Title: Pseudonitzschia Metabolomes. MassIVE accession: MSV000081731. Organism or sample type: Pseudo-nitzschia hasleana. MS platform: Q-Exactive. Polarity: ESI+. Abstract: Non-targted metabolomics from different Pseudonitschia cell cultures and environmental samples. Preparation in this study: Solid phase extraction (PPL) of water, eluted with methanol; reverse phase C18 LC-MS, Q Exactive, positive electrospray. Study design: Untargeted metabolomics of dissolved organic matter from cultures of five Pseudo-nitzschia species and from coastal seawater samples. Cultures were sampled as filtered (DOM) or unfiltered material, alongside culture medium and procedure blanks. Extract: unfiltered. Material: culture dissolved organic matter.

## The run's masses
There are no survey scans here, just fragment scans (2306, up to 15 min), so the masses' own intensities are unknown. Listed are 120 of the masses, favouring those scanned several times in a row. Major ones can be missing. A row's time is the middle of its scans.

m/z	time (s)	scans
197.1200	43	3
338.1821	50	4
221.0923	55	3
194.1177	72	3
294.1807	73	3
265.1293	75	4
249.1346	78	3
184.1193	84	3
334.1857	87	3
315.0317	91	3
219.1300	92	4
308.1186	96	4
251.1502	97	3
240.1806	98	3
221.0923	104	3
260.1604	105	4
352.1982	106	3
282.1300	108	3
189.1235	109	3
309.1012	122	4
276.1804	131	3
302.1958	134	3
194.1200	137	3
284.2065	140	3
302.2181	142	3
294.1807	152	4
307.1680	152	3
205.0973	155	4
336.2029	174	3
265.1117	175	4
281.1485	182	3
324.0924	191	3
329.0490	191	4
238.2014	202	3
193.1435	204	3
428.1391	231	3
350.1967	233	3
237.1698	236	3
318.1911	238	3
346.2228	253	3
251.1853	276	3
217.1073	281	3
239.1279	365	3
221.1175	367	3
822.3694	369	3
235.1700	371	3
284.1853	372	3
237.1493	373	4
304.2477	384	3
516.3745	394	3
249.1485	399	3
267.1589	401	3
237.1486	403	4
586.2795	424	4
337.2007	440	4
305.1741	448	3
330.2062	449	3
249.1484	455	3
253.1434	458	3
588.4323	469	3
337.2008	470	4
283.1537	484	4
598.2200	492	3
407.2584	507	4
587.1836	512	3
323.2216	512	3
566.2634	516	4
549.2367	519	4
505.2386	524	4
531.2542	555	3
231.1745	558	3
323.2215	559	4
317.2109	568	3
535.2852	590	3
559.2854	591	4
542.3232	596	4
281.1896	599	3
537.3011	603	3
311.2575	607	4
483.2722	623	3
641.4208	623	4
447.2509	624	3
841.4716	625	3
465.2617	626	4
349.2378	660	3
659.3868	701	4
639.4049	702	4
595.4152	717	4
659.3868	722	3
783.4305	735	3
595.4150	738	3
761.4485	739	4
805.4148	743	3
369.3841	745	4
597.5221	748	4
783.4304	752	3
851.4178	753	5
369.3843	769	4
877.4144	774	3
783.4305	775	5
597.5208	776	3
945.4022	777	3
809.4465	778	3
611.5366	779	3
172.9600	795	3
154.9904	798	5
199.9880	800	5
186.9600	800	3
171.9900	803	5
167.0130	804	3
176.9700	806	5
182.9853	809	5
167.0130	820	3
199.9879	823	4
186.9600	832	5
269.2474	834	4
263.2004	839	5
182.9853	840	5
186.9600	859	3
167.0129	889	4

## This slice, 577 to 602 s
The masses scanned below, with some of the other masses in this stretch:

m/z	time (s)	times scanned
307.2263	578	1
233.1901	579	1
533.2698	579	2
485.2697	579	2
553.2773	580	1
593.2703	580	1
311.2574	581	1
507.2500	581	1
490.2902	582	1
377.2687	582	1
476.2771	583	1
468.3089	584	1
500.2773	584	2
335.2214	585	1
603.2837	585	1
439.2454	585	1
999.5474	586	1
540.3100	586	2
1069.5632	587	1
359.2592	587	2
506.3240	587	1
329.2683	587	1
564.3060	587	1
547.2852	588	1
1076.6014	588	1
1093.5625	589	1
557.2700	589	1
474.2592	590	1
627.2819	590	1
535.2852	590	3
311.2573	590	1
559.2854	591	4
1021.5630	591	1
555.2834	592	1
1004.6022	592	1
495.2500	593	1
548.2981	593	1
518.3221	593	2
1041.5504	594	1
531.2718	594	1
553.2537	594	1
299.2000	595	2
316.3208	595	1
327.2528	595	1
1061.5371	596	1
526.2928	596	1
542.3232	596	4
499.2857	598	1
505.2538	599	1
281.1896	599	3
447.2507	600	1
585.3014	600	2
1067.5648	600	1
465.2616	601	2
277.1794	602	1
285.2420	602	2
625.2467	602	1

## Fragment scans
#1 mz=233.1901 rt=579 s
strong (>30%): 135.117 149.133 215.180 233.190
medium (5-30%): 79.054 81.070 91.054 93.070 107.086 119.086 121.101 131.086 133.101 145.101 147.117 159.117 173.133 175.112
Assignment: Composition C16H25O+; not identified further.
Peak assignments: m/z 79.054 C6H7+ | m/z 81.070 C6H9+ | m/z 91.054 C7H7+ | m/z 93.070 C7H9+ | m/z 107.086 C8H11+ | m/z 119.086 C9H11+ | m/z 121.101 C9H13+ | m/z 131.086 C10H11+ | m/z 133.101 C10H13+ | m/z 135.117 C10H15+ loss of C6H10O | m/z 145.101 C11H13+ loss of C5H12O | m/z 147.117 C11H15+ loss of C5H10O | m/z 149.133 C11H17+ loss of C5H8O | m/z 159.117 C12H15+ loss of C4H10O | m/z 173.133 C13H17+ loss of C3H8O | m/z 175.112 C12H15O+ loss of C4H10 | m/z 215.180 C16H23+ loss of H2O | m/z 233.190 precursor

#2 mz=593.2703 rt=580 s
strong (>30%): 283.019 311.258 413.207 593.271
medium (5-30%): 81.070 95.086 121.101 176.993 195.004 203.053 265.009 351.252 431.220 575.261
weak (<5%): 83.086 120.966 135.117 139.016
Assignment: Likely formula C25H47O12P ([M+Na]+, ion C25H47NaO12P+). Class: Glycerophospholipids.
Peak assignments: m/z 81.070 C6H9+ | m/z 83.086 C6H11+ | m/z 95.086 C7H11+ | m/z 121.101 C9H13+ | m/z 135.117 C10H15+ | m/z 176.993 C3H7NaO5P+ | m/z 195.004 C3H9NaO6P+ | m/z 203.053 C6H12NaO6+ | m/z 265.009 C6H11NaO8P+ | m/z 283.019 C6H13NaO9P+ | m/z 311.258 C19H35O3+ | m/z 413.207 C19H35NaO6P+ | m/z 431.220 C21H36O7P+ | m/z 575.261 C25H45NaO11P+ loss of H2O | m/z 593.271 precursor

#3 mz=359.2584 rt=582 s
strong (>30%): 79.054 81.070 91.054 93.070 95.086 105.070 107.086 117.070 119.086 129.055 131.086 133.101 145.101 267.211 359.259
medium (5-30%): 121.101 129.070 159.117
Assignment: Composition C23H35O3+; not identified further.
Peak assignments: m/z 79.054 C6H7+ | m/z 81.070 C6H9+ | m/z 91.054 C7H7+ | m/z 93.070 C7H9+ | m/z 95.086 C7H11+ | m/z 105.070 C8H9+ | m/z 107.086 C8H11+ | m/z 117.070 C9H9+ | m/z 119.086 C9H11+ | m/z 121.101 C9H13+ | m/z 129.055 C6H9O3+ | m/z 129.070 C10H9+ | m/z 131.086 C10H11+ | m/z 133.101 C10H13+ | m/z 145.101 C11H13+ | m/z 159.117 C12H15+ | m/z 267.211 C20H27+ loss of C3H8O3 | m/z 359.259 precursor

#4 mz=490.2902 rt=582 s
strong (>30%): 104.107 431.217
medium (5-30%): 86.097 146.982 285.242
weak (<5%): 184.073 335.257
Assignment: C22H46NO7P, seen as [M+Na]+: LPC 14:0. Belongs to lysophosphatidylcholine.
Peak assignments: m/z 86.097 C5H12N+ | m/z 104.107 C5H14NO+ | m/z 146.982 C2H5NaO4P+ | m/z 285.242 C17H33O3+ | m/z 431.217 C19H37NaO7P+ loss of C3H9N

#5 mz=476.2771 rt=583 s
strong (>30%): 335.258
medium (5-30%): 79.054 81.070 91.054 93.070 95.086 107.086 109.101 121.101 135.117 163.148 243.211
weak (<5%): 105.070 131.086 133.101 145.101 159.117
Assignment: LPE 18:3, C23H42NO7P, [M+H]+; lysophosphatidylethanolamine by its class-specific fragments.
Peak assignments: m/z 79.054 C6H7+ | m/z 81.070 C6H9+ | m/z 91.054 C7H7+ | m/z 93.070 C7H9+ | m/z 95.086 C7H11+ | m/z 105.070 C8H9+ | m/z 107.086 C8H11+ | m/z 109.101 C8H13+ | m/z 121.101 C9H13+ | m/z 131.086 C10H11+ | m/z 133.101 C10H13+ | m/z 135.117 C10H15+ | m/z 145.101 C11H13+ | m/z 159.117 C12H15+ | m/z 163.148 C12H19+ | m/z 243.211 C18H27+ | m/z 335.258 C21H35O3+

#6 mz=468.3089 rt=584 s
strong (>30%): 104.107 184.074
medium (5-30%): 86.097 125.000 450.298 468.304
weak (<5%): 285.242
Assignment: Elutes with scan 4, and the two masses fit one molecule, C22H46NO7P, as [M+Na]+ there and [M+H]+ here. Lipid: LPC 14:0 (C22H46NO7P, [M+H]+). Branching and the place of the chain on the backbone are not determined.
Peak assignments: m/z 86.097 C5H12N+ | m/z 104.107 C5H14NO+ | m/z 125.000 C2H6O4P+ | m/z 184.074 C5H15NO4P+ | m/z 285.242 C17H33O3+ | m/z 450.298 C22H45NO6P+ loss of H2O | m/z 468.304 precursor

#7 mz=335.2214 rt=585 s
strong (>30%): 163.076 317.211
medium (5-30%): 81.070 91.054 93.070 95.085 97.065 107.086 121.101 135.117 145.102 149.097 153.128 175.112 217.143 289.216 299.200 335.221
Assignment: Likely formula C20H30O4 ([M+H]+, ion C20H31O4+).
Peak assignments: m/z 81.070 C6H9+ | m/z 91.054 C7H7+ | m/z 93.070 C7H9+ | m/z 95.085 C7H11+ | m/z 97.065 C6H9O+ | m/z 107.086 C8H11+ | m/z 121.101 C9H13+ | m/z 135.117 C10H15+ | m/z 145.102 C11H13+ | m/z 149.097 C10H13O+ | m/z 153.128 C10H17O+ | m/z 163.076 C10H11O2+ | m/z 175.112 C12H15O+ | m/z 217.143 C11H21O4+ | m/z 289.216 C19H29O2+ loss of CH2O2 | m/z 299.200 C20H27O2+ loss of 2 H2O | m/z 317.211 C20H29O3+ loss of H2O | m/z 335.221 precursor

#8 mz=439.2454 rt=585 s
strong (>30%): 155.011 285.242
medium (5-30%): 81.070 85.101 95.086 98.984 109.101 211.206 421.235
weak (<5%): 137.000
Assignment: Composition C20H40O8P+; not identified further. Class: Glycerophospholipids.
Peak assignments: m/z 81.070 C6H9+ | m/z 85.101 C6H13+ | m/z 95.086 C7H11+ | m/z 98.984 H4O4P+ | m/z 109.101 C8H13+ | m/z 137.000 C3H6O4P+ | m/z 155.011 C3H8O5P+ | m/z 211.206 C14H27O+ | m/z 285.242 C17H33O3+ | m/z 421.235 C20H38O7P+ loss of H2O

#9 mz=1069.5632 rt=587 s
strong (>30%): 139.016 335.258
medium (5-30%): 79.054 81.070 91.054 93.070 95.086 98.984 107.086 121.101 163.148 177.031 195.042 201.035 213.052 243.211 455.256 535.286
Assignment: Low-mass fragments fit 163.148 C12H19+, 121.101 C9H13+, 107.086 C8H11+, 95.086 C7H11+, 93.070 C7H9+, 91.054 C7H7+, 81.070 C6H9+, 79.054 C6H7+.

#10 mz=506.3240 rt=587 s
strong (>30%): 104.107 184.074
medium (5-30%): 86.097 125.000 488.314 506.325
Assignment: LPC 17:2, C25H48NO7P, [M+H]+; lysophosphatidylcholine by its class-specific fragments.
Peak assignments: m/z 86.097 C5H12N+ | m/z 104.107 C5H14NO+ | m/z 125.000 C2H6O4P+ | m/z 184.074 C5H15NO4P+ | m/z 488.314 C25H47NO6P+ loss of H2O | m/z 506.325 precursor

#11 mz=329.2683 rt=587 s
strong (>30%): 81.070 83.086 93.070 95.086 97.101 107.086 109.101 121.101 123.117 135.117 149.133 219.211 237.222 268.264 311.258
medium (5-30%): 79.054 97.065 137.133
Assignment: Likely formula C19H36O4 ([M+H]+, ion C19H37O4+). Class: Glycerolipids.
Peak assignments: m/z 79.054 C6H7+ | m/z 81.070 C6H9+ | m/z 83.086 C6H11+ | m/z 93.070 C7H9+ | m/z 95.086 C7H11+ | m/z 97.065 C6H9O+ | m/z 97.101 C7H13+ | m/z 107.086 C8H11+ | m/z 109.101 C8H13+ | m/z 121.101 C9H13+ | m/z 123.117 C9H15+ | m/z 135.117 C10H15+ | m/z 137.133 C10H17+ | m/z 149.133 C11H17+ | m/z 219.211 C16H27+ | m/z 237.222 C16H29O+ loss of C3H8O3 | m/z 311.258 C19H35O3+ loss of H2O

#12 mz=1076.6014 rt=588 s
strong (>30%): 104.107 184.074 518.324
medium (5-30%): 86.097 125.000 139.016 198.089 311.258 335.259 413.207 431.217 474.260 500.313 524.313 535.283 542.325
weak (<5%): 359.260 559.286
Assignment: Low-mass fragments fit 104.107 C5H14NO+, 86.097 C5H12N+. Often a marker: 104.107 (choline); isomers are possible.

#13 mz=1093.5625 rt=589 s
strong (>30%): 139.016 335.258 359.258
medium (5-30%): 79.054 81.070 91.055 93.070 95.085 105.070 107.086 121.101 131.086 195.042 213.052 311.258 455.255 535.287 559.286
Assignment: Low-mass fragments fit 131.086 C10H11+, 121.101 C9H13+, 107.086 C8H11+, 105.070 C8H9+, 95.085 C7H11+, 93.070 C7H9+, 91.055 C7H7+, 81.070 C6H9+, 79.054 C6H7+.

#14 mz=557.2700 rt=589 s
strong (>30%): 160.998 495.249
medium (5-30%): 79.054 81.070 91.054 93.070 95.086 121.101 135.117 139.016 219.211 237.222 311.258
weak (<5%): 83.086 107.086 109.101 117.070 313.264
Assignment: Low-mass fragments fit 135.117 C10H15+, 121.101 C9H13+, 95.086 C7H11+, 93.070 C7H9+, 91.054 C7H7+, 81.070 C6H9+, 79.054 C6H7+.

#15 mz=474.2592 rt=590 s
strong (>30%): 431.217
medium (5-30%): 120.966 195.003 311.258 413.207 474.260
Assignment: A weak lead: LPE 16:1, C21H42NO7P, [M+Na]+.
Peak assignments: m/z 195.003 C3H9NaO6P+ | m/z 311.258 C19H35O3+ | m/z 413.207 C19H35NaO6P+ loss of C2H7NO | m/z 431.217 C19H37NaO7P+ loss of C2H5N | m/z 474.260 precursor

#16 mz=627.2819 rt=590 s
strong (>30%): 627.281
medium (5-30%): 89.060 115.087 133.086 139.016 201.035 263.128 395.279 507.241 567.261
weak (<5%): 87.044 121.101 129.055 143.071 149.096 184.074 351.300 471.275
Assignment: Losses from the precursor: C2H4O2 to 567.261. Low-mass fragments fit 149.096 C10H13O+, 143.071 C7H11O3+, 133.086 C6H13O3+, 129.055 C6H9O3+, 121.101 C9H13+, 115.087 C5H11N2O+, 89.060 C4H9O2+, 87.044 C4H7O2+. Often a marker: 133.086 (polyethylene glycol unit), 89.060 (polyethylene glycol unit); isomers are possible.

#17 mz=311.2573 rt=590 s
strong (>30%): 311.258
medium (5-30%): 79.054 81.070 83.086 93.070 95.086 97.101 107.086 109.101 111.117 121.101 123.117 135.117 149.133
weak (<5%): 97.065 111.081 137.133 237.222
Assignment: Appears at about the same time as scan 11, and the two masses fit one molecule, C19H36O4, as [M+H]+ there and [M+H-H2O]+ here. The ion is then C19H35O3+.
Peak assignments: m/z 79.054 C6H7+ | m/z 81.070 C6H9+ | m/z 83.086 C6H11+ | m/z 93.070 C7H9+ | m/z 95.086 C7H11+ | m/z 97.065 C6H9O+ | m/z 97.101 C7H13+ | m/z 107.086 C8H11+ | m/z 109.101 C8H13+ | m/z 111.081 C7H11O+ | m/z 111.117 C8H15+ | m/z 121.101 C9H13+ | m/z 123.117 C9H15+ | m/z 135.117 C10H15+ | m/z 137.133 C10H17+ | m/z 149.133 C11H17+ | m/z 237.222 C16H29O+ loss of C3H6O2 | m/z 311.258 precursor

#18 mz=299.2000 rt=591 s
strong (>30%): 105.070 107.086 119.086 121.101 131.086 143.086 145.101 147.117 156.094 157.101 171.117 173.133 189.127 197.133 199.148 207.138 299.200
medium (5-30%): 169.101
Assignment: Composition C20H27O2+; not identified further.
Peak assignments: m/z 105.070 C8H9+ | m/z 107.086 C8H11+ | m/z 119.086 C9H11+ | m/z 121.101 C9H13+ | m/z 131.086 C10H11+ | m/z 143.086 C11H11+ | m/z 145.101 C11H13+ | m/z 147.117 C11H15+ | m/z 156.094 C12H12+• | m/z 157.101 C12H13+ | m/z 169.101 C13H13+ | m/z 171.117 C13H15+ | m/z 173.133 C13H17+ | m/z 189.127 C13H17O+ | m/z 197.133 C15H17+ | m/z 199.148 C15H19+ | m/z 207.138 C13H19O2+ loss of C7H8 | m/z 299.200 precursor

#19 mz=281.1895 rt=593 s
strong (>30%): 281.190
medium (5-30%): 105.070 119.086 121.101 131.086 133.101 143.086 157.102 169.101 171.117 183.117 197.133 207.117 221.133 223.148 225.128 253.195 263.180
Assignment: Composition C20H25O+; not identified further.
Peak assignments: m/z 105.070 C8H9+ | m/z 119.086 C9H11+ | m/z 121.101 C9H13+ | m/z 131.086 C10H11+ | m/z 133.101 C10H13+ | m/z 143.086 C11H11+ | m/z 157.102 C12H13+ | m/z 169.101 C13H13+ | m/z 171.117 C13H15+ | m/z 183.117 C14H15+ loss of C6H10O | m/z 197.133 C15H17+ loss of C5H8O | m/z 207.117 C16H15+ loss of C4H10O | m/z 221.133 C17H17+ loss of C3H8O | m/z 223.148 C17H19+ loss of C3H6O | m/z 225.128 C16H17O+ loss of C4H8 | m/z 253.195 C19H25+ loss of CO | m/z 263.180 C20H23+ loss of H2O | m/z 281.190 precursor

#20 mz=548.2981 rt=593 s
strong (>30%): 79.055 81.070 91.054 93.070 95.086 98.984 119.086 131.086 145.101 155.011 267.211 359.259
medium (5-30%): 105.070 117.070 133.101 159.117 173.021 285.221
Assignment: A weak lead: LPG 20:5, C26H43O9P, [M+NH4]+.
Peak assignments: m/z 79.055 C6H7+ | m/z 81.070 C6H9+ | m/z 91.054 C7H7+ | m/z 93.070 C7H9+ | m/z 95.086 C7H11+ | m/z 98.984 H4O4P+ | m/z 105.070 C8H9+ | m/z 117.070 C9H9+ | m/z 119.086 C9H11+ | m/z 131.086 C10H11+ | m/z 133.101 C10H13+ | m/z 145.101 C11H13+ | m/z 155.011 C3H8O5P+ | m/z 159.117 C12H15+ | m/z 173.021 C3H10O6P+ | m/z 267.211 C20H27+ | m/z 285.221 C20H29O+ | m/z 359.259 C23H35O3+

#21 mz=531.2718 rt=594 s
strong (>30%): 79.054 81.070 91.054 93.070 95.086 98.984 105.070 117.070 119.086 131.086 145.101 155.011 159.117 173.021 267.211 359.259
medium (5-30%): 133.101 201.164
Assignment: Elutes with scan 20, and together they fit one molecule, C26H43O9P, as [M+NH4]+ there and [M+H]+ here. A weak lead: LPG 20:5, C26H43O9P, [M+H]+.
Peak assignments: m/z 79.054 C6H7+ | m/z 81.070 C6H9+ | m/z 91.054 C7H7+ | m/z 93.070 C7H9+ | m/z 95.086 C7H11+ | m/z 98.984 H4O4P+ | m/z 105.070 C8H9+ | m/z 117.070 C9H9+ | m/z 119.086 C9H11+ | m/z 131.086 C10H11+ | m/z 133.101 C10H13+ | m/z 145.101 C11H13+ | m/z 155.011 C3H8O5P+ | m/z 159.117 C12H15+ | m/z 173.021 C3H10O6P+ | m/z 201.164 C15H21+ | m/z 267.211 C20H27+ | m/z 359.259 C23H35O3+

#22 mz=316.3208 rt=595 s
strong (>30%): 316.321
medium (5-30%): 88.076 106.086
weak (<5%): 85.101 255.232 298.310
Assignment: Composition C19H42NO2+; not identified further.
Peak assignments: m/z 85.101 C6H13+ | m/z 298.310 C19H40NO+ loss of H2O | m/z 316.321 precursor

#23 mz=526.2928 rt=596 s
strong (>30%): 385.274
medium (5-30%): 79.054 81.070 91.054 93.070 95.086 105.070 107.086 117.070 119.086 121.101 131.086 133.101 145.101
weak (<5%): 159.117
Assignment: lysophosphatidylethanolamine; LPE 22:6; C27H44NO7P; [M+H]+. The chain is known only by its carbons and double bonds.
Peak assignments: m/z 79.054 C6H7+ | m/z 81.070 C6H9+ | m/z 91.054 C7H7+ | m/z 93.070 C7H9+ | m/z 95.086 C7H11+ | m/z 105.070 C8H9+ | m/z 107.086 C8H11+ | m/z 117.070 C9H9+ | m/z 119.086 C9H11+ | m/z 121.101 C9H13+ | m/z 131.086 C10H11+ | m/z 133.101 C10H13+ | m/z 145.101 C11H13+ | m/z 159.117 C12H15+ | m/z 385.274 C25H37O3+

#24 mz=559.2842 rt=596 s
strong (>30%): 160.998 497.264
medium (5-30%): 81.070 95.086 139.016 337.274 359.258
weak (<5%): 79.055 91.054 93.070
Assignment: Tentative composition C28H48O7PS+. This scan alone may not settle the call. Much of the strong signal is not assigned to this ion.

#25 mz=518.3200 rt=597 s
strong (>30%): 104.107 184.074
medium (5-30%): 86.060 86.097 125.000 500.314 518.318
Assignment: Low-mass fragments fit 104.107 C5H14NO+, 86.097 C5H12N+, 86.060 C4H8NO+. Often a marker: 104.107 (choline); isomers are possible. Tentative formulas, best first: C24H50NNaO7P+, score 0.47.

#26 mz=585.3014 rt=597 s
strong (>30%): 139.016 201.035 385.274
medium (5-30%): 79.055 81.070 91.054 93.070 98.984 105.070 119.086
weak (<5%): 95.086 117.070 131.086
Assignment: Low-mass fragments fit 119.086 C9H11+, 105.070 C8H9+, 93.070 C7H9+, 91.054 C7H7+, 81.070 C6H9+, 79.055 C6H7+.

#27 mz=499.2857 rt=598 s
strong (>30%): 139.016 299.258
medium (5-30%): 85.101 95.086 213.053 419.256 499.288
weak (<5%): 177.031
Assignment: Low-mass fragments fit 95.086 C7H11+, 85.101 C6H13+.

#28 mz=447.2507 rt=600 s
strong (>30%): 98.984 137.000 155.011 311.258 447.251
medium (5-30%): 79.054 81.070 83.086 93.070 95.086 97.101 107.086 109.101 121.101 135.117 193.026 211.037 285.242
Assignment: Tentative composition C27H36NaO4+. This ion alone may not settle the call.
Peak assignments: m/z 79.054 C6H7+ | m/z 81.070 C6H9+ | m/z 83.086 C6H11+ | m/z 93.070 C7H9+ | m/z 95.086 C7H11+ | m/z 97.101 C7H13+ | m/z 107.086 C8H11+ | m/z 109.101 C8H13+ | m/z 121.101 C9H13+ | m/z 135.117 C10H15+ | m/z 193.026 C11H6NaO2+ | m/z 211.037 C11H8NaO3+ | m/z 447.251 precursor

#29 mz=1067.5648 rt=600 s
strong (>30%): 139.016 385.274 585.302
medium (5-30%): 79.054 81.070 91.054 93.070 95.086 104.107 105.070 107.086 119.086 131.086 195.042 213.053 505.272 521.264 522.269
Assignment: Tentative composition C51H87O23+. Class: Steroids and steroid derivatives.
Peak assignments: m/z 79.054 C6H7+ | m/z 81.070 C6H9+ | m/z 91.054 C7H7+ | m/z 93.070 C7H9+ | m/z 95.086 C7H11+ | m/z 105.070 C8H9+ | m/z 107.086 C8H11+ | m/z 119.086 C9H11+ | m/z 131.086 C10H11+ | m/z 385.274 C25H37O3+ | m/z 505.272 C35H37O3+

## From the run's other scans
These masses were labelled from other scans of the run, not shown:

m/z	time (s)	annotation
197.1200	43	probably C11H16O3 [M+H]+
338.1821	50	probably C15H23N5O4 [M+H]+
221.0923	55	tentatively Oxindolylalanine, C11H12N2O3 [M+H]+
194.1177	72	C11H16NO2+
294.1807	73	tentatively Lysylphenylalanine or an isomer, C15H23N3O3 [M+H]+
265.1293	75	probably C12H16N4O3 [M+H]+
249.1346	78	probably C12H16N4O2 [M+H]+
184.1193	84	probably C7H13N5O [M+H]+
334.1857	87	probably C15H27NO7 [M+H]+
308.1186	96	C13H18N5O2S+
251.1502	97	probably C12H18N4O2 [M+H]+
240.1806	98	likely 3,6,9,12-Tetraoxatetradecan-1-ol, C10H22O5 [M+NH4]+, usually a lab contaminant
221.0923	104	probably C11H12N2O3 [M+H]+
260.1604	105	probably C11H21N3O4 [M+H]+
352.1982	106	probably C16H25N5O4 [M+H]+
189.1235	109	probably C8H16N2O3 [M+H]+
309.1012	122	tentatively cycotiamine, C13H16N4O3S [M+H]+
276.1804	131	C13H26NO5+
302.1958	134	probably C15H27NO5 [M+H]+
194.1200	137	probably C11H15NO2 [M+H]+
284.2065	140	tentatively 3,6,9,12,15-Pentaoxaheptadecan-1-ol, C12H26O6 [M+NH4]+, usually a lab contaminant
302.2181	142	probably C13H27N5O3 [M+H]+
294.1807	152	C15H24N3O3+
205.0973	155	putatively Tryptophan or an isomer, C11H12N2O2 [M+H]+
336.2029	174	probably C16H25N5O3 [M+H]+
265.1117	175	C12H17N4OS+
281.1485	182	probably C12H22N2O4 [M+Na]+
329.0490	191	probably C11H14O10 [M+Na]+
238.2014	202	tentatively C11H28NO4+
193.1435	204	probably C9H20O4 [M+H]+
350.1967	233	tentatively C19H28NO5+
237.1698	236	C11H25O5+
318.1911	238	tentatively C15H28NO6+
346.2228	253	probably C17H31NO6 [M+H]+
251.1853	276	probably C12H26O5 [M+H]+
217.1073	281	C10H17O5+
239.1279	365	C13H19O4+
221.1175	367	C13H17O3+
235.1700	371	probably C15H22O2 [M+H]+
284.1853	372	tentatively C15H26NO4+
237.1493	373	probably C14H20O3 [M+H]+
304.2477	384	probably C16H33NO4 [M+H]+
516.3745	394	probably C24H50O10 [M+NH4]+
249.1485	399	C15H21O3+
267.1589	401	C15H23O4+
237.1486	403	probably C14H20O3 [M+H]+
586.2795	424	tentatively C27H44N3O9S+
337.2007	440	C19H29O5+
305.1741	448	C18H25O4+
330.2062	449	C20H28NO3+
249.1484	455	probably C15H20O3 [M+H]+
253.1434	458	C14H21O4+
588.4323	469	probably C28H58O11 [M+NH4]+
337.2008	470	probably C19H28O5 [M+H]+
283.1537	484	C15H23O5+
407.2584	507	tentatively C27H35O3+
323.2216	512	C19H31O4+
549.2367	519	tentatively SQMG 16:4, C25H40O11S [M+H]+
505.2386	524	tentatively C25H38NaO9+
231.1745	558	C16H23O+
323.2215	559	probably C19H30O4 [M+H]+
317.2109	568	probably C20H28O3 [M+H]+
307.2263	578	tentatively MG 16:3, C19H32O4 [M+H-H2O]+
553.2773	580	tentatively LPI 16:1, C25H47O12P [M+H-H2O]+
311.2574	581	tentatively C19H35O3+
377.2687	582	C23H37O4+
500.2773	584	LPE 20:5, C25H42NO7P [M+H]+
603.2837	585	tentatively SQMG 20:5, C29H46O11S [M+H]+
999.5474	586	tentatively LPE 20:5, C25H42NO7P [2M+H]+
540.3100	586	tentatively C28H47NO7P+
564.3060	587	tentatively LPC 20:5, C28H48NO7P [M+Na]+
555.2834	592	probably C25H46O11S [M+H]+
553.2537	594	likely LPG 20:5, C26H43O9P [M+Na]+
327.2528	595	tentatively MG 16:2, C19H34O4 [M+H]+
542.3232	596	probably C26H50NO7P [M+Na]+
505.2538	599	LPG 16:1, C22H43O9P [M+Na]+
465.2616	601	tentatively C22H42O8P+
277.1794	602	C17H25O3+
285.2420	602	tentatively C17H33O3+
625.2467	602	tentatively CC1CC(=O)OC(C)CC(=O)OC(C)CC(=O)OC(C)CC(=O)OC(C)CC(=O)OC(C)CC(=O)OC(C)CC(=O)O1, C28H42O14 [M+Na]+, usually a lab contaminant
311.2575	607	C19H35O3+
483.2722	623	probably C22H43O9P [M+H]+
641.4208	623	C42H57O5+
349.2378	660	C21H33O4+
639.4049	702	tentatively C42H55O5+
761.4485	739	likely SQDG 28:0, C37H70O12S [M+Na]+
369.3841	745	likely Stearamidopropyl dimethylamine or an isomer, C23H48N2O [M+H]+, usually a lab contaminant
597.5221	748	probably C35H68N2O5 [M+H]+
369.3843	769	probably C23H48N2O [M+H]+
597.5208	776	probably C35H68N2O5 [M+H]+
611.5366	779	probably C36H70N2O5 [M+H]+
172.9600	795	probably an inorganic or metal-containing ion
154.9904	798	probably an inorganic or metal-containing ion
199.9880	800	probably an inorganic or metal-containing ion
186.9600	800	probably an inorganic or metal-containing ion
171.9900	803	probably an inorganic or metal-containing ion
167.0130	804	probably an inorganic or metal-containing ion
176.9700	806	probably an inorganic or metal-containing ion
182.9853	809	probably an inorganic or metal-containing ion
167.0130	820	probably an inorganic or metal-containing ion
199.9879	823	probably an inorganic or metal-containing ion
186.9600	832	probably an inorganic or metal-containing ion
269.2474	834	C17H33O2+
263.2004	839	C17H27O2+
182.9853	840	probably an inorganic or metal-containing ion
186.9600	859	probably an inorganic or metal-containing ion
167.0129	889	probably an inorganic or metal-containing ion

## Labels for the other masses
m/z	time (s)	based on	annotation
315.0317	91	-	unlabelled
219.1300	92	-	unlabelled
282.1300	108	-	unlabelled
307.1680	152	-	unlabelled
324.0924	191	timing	probably [M+NH4]+ of the molecule that gives 329.0490 (C11H14O10)
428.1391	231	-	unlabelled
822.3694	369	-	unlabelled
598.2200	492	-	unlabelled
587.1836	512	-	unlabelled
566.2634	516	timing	probably [M+NH4]+ of the molecule that gives 549.2367 (tentatively SQMG 16:4)
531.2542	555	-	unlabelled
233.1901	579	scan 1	C16H25O+
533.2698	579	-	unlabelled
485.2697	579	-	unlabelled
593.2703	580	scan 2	probably C25H47O12P [M+Na]+
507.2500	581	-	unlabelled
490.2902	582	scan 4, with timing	probably [M+Na]+ of the molecule that gives 468.3089 (LPC 14:0)
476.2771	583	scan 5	LPE 18:3, C23H42NO7P [M+H]+
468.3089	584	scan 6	LPC 14:0, C22H46NO7P [M+H]+
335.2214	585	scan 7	probably C20H30O4 [M+H]+
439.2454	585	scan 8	C20H40O8P+
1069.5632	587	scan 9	unlabelled
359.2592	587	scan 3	C23H35O3+
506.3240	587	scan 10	LPC 17:2, C25H48NO7P [M+H]+
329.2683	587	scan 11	probably C19H36O4 [M+H]+
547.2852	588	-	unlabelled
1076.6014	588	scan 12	unlabelled
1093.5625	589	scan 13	unlabelled
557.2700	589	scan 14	unlabelled
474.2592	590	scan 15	tentatively LPE 16:1, C21H42NO7P [M+Na]+
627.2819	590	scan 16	unlabelled
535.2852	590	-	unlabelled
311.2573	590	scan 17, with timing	probably [M+H-H2O]+ of the molecule that gives 329.2683 (C19H36O4)
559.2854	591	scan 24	tentatively C28H48O7PS+ (the spectrum may be mixed)
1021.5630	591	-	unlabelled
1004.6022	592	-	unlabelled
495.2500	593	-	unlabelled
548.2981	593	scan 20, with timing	probably [M+NH4]+ of the molecule that gives 553.2537 (likely LPG 20:5)
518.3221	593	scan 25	unlabelled
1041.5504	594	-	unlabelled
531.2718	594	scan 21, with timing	probably [M+H]+ of the molecule that gives 553.2537 (likely LPG 20:5)
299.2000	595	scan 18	C20H27O2+
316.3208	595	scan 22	C19H42NO2+
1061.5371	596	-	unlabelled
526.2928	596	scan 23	LPE 22:6, C27H44NO7P [M+H]+
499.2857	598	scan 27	unlabelled
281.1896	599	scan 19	C20H25O+
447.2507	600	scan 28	tentatively C27H36NaO4+
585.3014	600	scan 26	unlabelled
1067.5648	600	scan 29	tentatively C51H87O23+
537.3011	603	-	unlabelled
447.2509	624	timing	probably [M+H-2H2O]+ of the molecule that gives 483.2722 (C22H43O9P)
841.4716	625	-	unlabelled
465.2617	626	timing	probably [M+H-H2O]+ of the molecule that gives 483.2722 (C22H43O9P)
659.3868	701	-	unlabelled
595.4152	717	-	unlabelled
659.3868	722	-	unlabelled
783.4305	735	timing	probably [M+2Na-H]+ of the molecule that gives 761.4485 (likely SQDG 28:0)
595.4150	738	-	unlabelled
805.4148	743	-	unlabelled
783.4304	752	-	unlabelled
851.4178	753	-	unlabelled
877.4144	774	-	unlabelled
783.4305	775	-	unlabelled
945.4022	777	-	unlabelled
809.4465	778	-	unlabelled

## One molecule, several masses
- At 191 s, 2 masses probably come from one molecule, C11H14O10: 329.0490 [M+Na]+ and 324.0924 [M+NH4]+.
- At 519 s, 2 masses probably come from one molecule, tentatively SQMG 16:4 (C25H40O11S): 549.2367 [M+H]+ and 566.2634 [M+NH4]+.
- At 584 s, 2 masses probably come from one molecule, LPC 14:0 (C22H46NO7P): 468.3089 [M+H]+ and 490.2902 [M+Na]+.
- At 587 s, 2 masses probably come from one molecule, C19H36O4: 329.2683 [M+H]+ and 311.2573 [M+H-H2O]+.
- At 594 s, 3 masses probably come from one molecule, likely LPG 20:5 (C26H43O9P): 553.2537 [M+Na]+, 531.2718 [M+H]+ and 548.2981 [M+NH4]+.
- At 623 s, 3 masses probably come from one molecule, C22H43O9P: 483.2722 [M+H]+, 465.2617 [M+H-H2O]+ and 447.2509 [M+H-2H2O]+.
- At 739 s, 2 masses probably come from one molecule, likely SQDG 28:0 (C37H70O12S): 761.4485 [M+Na]+ and 783.4305 [M+2Na-H]+.